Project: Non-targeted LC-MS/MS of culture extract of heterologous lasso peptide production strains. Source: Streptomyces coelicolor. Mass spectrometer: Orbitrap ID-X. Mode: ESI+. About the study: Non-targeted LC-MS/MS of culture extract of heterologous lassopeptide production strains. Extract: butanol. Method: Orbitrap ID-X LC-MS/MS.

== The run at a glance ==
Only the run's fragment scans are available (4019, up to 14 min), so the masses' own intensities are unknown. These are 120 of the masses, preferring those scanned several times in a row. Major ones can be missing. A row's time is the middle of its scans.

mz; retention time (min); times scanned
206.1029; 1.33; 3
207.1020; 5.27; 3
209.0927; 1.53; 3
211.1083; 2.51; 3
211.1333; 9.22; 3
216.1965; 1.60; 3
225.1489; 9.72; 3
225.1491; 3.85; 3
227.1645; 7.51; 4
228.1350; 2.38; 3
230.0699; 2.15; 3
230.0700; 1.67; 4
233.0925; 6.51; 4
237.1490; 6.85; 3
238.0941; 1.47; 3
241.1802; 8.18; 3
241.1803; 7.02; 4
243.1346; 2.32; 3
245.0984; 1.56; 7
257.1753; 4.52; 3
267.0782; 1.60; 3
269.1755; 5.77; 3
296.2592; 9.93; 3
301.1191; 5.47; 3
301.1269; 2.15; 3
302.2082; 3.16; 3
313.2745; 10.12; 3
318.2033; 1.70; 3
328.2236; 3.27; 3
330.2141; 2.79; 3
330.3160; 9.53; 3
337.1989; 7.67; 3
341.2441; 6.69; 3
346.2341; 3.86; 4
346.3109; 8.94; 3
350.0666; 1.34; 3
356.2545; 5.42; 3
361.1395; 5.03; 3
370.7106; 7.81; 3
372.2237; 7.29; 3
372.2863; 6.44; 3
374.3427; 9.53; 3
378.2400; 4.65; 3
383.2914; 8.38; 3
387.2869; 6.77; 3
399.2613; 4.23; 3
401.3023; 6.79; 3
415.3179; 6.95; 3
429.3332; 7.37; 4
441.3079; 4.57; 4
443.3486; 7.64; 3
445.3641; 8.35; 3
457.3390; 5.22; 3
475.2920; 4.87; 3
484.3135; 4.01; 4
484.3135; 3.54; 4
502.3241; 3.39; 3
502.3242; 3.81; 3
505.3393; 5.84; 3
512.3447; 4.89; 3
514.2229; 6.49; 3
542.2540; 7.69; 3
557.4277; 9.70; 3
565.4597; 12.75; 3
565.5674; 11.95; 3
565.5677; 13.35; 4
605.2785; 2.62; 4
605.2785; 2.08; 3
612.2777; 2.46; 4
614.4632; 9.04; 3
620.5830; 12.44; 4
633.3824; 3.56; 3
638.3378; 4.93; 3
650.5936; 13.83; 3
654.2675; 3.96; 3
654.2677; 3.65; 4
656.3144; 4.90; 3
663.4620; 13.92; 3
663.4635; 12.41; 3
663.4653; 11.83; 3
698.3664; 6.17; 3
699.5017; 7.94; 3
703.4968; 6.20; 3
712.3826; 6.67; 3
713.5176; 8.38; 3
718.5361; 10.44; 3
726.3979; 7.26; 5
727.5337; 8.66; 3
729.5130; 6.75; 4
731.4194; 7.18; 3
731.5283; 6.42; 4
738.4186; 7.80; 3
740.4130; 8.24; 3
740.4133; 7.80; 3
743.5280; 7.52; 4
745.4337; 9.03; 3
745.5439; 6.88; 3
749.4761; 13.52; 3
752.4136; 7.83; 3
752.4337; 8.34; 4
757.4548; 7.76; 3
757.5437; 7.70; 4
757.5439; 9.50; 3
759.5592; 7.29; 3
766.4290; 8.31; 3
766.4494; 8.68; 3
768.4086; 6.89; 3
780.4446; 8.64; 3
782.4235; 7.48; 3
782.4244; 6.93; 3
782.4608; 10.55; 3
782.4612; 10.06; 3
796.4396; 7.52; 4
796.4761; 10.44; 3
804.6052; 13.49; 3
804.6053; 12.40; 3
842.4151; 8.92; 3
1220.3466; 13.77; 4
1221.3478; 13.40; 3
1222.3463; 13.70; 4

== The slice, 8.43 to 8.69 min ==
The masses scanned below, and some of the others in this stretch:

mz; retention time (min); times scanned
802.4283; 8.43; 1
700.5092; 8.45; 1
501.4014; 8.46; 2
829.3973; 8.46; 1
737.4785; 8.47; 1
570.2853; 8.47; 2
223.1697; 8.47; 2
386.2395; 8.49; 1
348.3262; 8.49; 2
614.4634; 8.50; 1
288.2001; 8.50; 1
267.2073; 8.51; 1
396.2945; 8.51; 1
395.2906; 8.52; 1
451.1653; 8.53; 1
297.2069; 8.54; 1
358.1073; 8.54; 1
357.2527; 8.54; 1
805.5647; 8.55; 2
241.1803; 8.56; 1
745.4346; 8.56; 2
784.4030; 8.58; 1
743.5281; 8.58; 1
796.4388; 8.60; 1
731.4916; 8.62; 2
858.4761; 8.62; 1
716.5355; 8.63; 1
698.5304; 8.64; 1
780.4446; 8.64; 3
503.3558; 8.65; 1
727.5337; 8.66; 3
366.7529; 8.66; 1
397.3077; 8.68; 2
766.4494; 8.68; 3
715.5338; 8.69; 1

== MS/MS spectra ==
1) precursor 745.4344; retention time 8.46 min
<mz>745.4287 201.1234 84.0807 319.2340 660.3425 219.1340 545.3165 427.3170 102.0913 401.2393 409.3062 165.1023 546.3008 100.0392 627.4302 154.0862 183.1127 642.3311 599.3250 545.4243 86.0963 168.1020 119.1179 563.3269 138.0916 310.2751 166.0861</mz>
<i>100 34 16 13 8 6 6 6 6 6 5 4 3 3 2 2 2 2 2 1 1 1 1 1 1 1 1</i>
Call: By mass alone: 165.1023 C9H13N2O+, 154.0862 C8H12NO2+, 102.0913 C5H12NO+, 100.0392 C4H6NO2+, 84.0807 C5H10N+. Often a marker: 84.0807 (lysine or pipecolate immonium); isomers are possible. Formula: undetermined. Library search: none.

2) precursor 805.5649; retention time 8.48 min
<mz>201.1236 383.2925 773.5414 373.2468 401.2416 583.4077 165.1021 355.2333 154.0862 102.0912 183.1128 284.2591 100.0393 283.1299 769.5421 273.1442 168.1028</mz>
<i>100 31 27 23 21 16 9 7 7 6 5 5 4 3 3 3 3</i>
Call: By mass alone: 165.1021 C9H13N2O+, 154.0862 C8H12NO2+, 102.0912 C5H12NO+. Formula: undetermined. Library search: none.

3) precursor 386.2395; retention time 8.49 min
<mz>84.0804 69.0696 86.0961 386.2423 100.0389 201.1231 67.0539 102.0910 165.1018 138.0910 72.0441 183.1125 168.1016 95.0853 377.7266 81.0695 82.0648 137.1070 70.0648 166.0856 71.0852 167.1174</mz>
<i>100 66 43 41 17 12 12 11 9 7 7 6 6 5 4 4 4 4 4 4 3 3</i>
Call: By mass alone: 100.0389 C4H6NO2+, 86.0961 C5H12N+, 84.0804 C5H10N+, 72.0441 C3H6NO+, 69.0696 C5H9+, 67.0539 C5H7+. Often a marker: 86.0961 (leucine or isoleucine immonium), 84.0804 (lysine or pipecolate immonium); isomers are possible. Ranked ion formulas (unconfirmed): C16H36NO9+ 0.33. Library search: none.

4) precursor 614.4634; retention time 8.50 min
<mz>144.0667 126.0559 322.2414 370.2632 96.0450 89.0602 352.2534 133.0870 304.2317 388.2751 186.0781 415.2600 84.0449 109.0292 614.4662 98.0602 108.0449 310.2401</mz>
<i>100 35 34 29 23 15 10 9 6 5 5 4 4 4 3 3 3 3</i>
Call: By mass alone: 96.0450 C5H6NO+, 89.0602 C4H9O2+. Formula: undetermined. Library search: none.

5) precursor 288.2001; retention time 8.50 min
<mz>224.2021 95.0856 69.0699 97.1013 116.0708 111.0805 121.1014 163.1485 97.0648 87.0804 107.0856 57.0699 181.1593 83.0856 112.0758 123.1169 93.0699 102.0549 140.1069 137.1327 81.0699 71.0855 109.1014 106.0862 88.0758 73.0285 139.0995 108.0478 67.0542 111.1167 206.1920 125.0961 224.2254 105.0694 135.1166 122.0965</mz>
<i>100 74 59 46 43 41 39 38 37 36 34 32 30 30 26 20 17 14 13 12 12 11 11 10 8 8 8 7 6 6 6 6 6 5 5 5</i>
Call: Best ion formula, uncertain: C15H30NO2S+.
Peaks:
57.0699 C4H9+
67.0542 C5H7+
69.0699 C5H9+
71.0855 C5H11+
73.0285 C3H5O2+
81.0699 C6H9+
83.0856 C6H11+
87.0804 C5H11O+
88.0758 C4H10NO+
93.0699 C7H9+
95.0856 C7H11+ loss of C8H19NO2S
97.0648 C6H9O+ loss of C9H21NOS
97.1013 C7H13+ loss of C8H17NO2S
102.0549 C4H8NO2+ loss of C11H22S
105.0694 C8H9+
106.0862 C4H12NO2+ loss of C11H18S
107.0856 C8H11+
108.0478 C3H10NOS+ loss of C12H20O
109.1014 C8H13+ loss of C7H17NO2S
111.0805 C7H11O+ loss of C8H19NOS
111.1167 C8H15+ loss of C7H15NO2S
112.0758 C6H10NO+ loss of C9H20OS
116.0708 C5H10NO2+ loss of C10H20S
121.1014 C9H13+
122.0965 C8H12N+
123.1169 C9H15+ loss of C6H15NO2S
125.0961 C8H13O+ loss of C7H17NOS
135.1166 C10H15+
137.1327 C10H17+ loss of C5H13NO2S
140.1069 C8H14NO+ loss of C7H16OS
163.1485 C12H19+
181.1593 C12H21O+ loss of C3H9NOS

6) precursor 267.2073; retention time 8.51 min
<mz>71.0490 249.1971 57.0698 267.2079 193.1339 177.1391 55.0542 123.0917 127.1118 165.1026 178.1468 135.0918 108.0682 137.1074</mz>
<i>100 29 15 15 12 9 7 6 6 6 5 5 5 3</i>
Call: C15H27N2O2+; most likely C15H26N2O2 as [M+H]+. No structure assigned.
Peaks:
55.0542 C4H7+
57.0698 C4H9+
71.0490 C4H7O+ loss of C11H20N2O
123.0917 C7H11N2+ loss of C8H16O2
127.1118 C8H15O+ loss of C7H12N2O
135.0918 C8H11N2+ loss of C7H16O2
165.1026 C9H13N2O+ loss of C6H14O
177.1391 C11H17N2+ loss of C4H10O2
193.1339 C11H17N2O+ loss of C4H10O
249.1971 C15H25N2O+ loss of H2O
267.2079 C15H27N2O2+ precursor

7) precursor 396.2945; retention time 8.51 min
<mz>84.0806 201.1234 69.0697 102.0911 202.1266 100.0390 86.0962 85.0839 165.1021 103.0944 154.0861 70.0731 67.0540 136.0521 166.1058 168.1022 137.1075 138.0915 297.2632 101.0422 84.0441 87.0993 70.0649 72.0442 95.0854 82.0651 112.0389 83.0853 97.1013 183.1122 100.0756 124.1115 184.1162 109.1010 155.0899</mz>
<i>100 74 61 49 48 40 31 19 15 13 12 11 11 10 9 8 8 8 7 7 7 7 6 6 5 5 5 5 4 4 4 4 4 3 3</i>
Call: Best ion formula, uncertain: C22H39N2O4+. What was isolated is the M+1 isotope of that ion.

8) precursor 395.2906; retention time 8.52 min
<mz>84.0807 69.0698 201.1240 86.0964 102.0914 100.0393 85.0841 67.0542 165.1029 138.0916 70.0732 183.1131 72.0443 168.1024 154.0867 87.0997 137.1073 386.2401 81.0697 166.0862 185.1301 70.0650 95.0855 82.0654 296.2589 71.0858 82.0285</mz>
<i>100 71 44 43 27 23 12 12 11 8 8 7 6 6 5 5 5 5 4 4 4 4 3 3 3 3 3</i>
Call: Best ion formula, uncertain: C22H39N2O4+.
Peaks:
67.0542 C5H7+
69.0698 C5H9+
72.0443 C3H6NO+
81.0697 C6H9+
84.0807 C5H10N+
86.0964 C5H12N+
100.0393 C4H6NO2+
102.0914 C5H12NO+
137.1073 C8H13N2+
138.0916 C8H12NO+
154.0867 C8H12NO2+
165.1029 C9H13N2O+
168.1024 C9H14NO2+
183.1131 C9H15N2O2+
201.1240 C9H17N2O3+ loss of C13H22O

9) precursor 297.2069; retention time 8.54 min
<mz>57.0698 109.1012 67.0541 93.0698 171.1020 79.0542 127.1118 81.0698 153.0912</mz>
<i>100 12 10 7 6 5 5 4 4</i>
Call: Best ion formula, uncertain: C17H29O4+.
Peaks:
57.0698 C4H9+
67.0541 C5H7+
79.0542 C6H7+
81.0698 C6H9+
93.0698 C7H9+
109.1012 C8H13+ loss of C9H16O4
127.1118 C8H15O+ loss of C9H14O3
171.1020 C9H15O3+ loss of C8H14O

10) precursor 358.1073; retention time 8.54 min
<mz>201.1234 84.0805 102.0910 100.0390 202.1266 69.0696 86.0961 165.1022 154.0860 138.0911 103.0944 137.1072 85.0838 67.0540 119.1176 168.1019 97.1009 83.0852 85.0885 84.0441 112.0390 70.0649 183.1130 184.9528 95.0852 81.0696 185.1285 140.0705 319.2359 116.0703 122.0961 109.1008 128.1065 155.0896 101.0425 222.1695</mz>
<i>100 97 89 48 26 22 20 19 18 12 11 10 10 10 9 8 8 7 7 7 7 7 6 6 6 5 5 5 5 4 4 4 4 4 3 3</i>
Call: Ranked ion formulas (unconfirmed): C14H20N3O6S+ 0.55. Top candidate: [M+H]+ of C14H19N3O6S. Under C14H20N3O6S+: assigned ions: 201.1234 C9H17N2O3+, 185.1285 C9H17N2O2+, 183.1130 C9H15N2O2+, 168.1019 C9H14NO2+, 165.1022 C9H13N2O+, 154.0860 C8H12NO2+, 140.0705 C7H10NO2+, 138.0911 C8H12NO+, 137.1072 C8H13N2+, 122.0961 C8H12N+, 119.1176 C5H15N2O+, 116.0703 C5H10NO2+, 112.0390 C5H6NO2+, 109.1008 C8H13+, 102.0910 C5H12NO+, 100.0390 C4H6NO2+, 97.1009 C7H13+, 95.0852 C7H11+, 86.0961 C5H12N+, 84.0805 C5H10N+, 84.0441 C4H6NO+, 83.0852 C6H11+, 81.0696 C6H9+, 70.0649 C4H8N+, 69.0696 C5H9+, 67.0540 C5H7+. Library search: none.

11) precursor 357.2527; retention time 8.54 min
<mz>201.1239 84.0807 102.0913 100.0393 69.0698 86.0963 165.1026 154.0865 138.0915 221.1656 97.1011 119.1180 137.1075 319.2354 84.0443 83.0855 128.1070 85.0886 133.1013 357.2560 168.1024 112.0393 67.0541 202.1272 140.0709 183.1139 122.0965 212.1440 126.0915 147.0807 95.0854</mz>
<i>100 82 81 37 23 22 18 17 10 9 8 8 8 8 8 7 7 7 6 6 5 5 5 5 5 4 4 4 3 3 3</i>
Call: By mass alone: 168.1024 C9H14NO2+, 165.1026 C9H13N2O+, 154.0865 C8H12NO2+, 138.0915 C8H12NO+, 137.1075 C8H13N2+, 133.1013 C10H13+, 128.1070 C7H14NO+, 119.1180 C5H15N2O+, 112.0393 C5H6NO2+, 102.0913 C5H12NO+, 100.0393 C4H6NO2+, 97.1011 C7H13+, 86.0963 C5H12N+, 84.0807 C5H10N+, 84.0443 C4H6NO+, 83.0855 C6H11+, 69.0698 C5H9+, 67.0541 C5H7+. Often a marker: 86.0963 (leucine or isoleucine immonium), 84.0807 (lysine or pipecolate immonium); isomers are possible. Formula: undetermined. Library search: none.

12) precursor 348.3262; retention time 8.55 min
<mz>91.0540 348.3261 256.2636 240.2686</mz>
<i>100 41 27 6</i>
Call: The ion is C23H42NO+. Class: Benzene and substituted derivatives.
Peaks:
91.0540 C7H7+
240.2686 C16H34N+ loss of C7H8O
256.2636 C16H34NO+ loss of C7H8
348.3261 C23H42NO+ precursor

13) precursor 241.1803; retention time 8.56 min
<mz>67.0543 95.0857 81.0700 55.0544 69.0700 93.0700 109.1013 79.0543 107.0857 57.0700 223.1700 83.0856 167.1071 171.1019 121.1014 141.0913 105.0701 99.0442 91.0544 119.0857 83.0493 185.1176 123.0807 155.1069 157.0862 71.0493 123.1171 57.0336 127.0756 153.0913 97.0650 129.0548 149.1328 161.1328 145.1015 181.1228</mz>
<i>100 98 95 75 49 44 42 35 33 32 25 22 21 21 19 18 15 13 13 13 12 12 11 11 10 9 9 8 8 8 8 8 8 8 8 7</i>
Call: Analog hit: 12-Hydroxy lauric acid | O=C(O)CCCCCCCCCCCO | [M+H-H2O]+ | delta +42.0106 | +C2H2O. Ion formula C14H25O3+. Treat the relationship as a lead only.
Peaks:
55.0544 C4H7+ loss of C10H18O3
57.0336 C3H5O+ loss of C11H20O2
57.0700 C4H9+ loss of C10H16O3
67.0543 C5H7+ loss of C9H18O3
69.0700 C5H9+ loss of C9H16O3
71.0493 C4H7O+ loss of C10H18O2
79.0543 C6H7+ loss of C8H18O3
81.0700 C6H9+ loss of C8H16O3
83.0493 C5H7O+ loss of C9H18O2
83.0856 C6H11+ loss of C8H14O3
91.0544 C7H7+
93.0700 C7H9+ loss of C7H16O3
95.0857 C7H11+ loss of C7H14O3
97.0650 C6H9O+ loss of C8H16O2
99.0442 C5H7O2+ loss of C9H18O
105.0701 C8H9+
107.0857 C8H11+ loss of C6H14O3
109.1013 C8H13+ loss of C6H12O3
121.1014 C9H13+ loss of C5H12O3
123.0807 C8H11O+ loss of C6H14O2
123.1171 C9H15+ loss of C5H10O3
127.0756 C7H11O2+ loss of C7H14O
141.0913 C8H13O2+ loss of C6H12O
153.0913 C9H13O2+ loss of C5H12O
157.0862 C8H13O3+ loss of C6H12
167.1071 C10H15O2+ loss of C4H10O
171.1019 C9H15O3+ loss of C5H10
181.1228 C11H17O2+ loss of C3H8O
185.1176 C10H17O3+ loss of C4H8
223.1700 C14H23O2+ loss of H2O

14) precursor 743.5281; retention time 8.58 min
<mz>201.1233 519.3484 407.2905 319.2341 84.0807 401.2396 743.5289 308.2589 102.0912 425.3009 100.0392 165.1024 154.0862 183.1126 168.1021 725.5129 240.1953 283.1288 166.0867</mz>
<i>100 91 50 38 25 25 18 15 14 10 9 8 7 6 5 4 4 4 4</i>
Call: By mass alone: 165.1024 C9H13N2O+, 154.0862 C8H12NO2+, 102.0912 C5H12NO+, 100.0392 C4H6NO2+, 84.0807 C5H10N+. Often a marker: 84.0807 (lysine or pipecolate immonium); isomers are possible. Ranked ion formulas (unconfirmed): C37H71N6O9+ 0.16. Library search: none.

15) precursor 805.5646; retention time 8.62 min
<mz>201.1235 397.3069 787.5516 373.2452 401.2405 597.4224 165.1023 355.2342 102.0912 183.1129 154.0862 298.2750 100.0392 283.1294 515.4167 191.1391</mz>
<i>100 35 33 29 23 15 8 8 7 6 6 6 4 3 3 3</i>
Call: Mass differences fit H2O to 787.5516. By mass alone: 165.1023 C9H13N2O+, 154.0862 C8H12NO2+, 102.0912 C5H12NO+. Formula: undetermined. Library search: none.

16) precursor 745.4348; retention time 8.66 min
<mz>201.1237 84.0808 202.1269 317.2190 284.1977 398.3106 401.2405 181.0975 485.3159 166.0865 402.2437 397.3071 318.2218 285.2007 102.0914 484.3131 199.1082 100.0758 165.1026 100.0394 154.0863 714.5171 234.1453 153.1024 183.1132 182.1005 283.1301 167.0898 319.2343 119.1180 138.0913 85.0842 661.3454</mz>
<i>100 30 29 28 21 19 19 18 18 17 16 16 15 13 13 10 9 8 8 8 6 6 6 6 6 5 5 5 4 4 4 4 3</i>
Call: By mass alone: 165.1026 C9H13N2O+, 154.0863 C8H12NO2+, 153.1024 C8H13N2O+, 102.0914 C5H12NO+, 100.0758 C5H10NO+, 100.0394 C4H6NO2+, 84.0808 C5H10N+. Often a marker: 84.0808 (lysine or pipecolate immonium); isomers are possible. Formula: undetermined. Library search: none.

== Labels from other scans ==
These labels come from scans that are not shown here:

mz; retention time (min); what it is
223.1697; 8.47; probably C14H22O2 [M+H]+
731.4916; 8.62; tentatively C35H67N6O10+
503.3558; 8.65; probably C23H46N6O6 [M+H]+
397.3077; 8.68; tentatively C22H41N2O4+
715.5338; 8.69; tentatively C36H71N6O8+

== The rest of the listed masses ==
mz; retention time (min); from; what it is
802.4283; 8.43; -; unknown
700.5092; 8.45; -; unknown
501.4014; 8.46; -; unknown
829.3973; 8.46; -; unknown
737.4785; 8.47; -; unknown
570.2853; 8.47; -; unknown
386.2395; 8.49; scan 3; unknown
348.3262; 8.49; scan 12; C23H42NO+
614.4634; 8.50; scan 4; unknown
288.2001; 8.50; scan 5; tentatively C15H30NO2S+
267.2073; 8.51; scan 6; probably C15H26N2O2 [M+H]+
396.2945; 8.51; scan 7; perhaps an isotope peak of C22H39N2O4+
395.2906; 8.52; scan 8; tentatively C22H39N2O4+
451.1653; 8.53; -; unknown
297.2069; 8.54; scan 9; tentatively C17H29O4+
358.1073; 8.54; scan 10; unknown
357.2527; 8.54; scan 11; unknown
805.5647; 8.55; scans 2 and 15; unknown
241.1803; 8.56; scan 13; C14H25O3+
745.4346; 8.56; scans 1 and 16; unknown
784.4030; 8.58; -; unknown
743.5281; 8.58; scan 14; unknown
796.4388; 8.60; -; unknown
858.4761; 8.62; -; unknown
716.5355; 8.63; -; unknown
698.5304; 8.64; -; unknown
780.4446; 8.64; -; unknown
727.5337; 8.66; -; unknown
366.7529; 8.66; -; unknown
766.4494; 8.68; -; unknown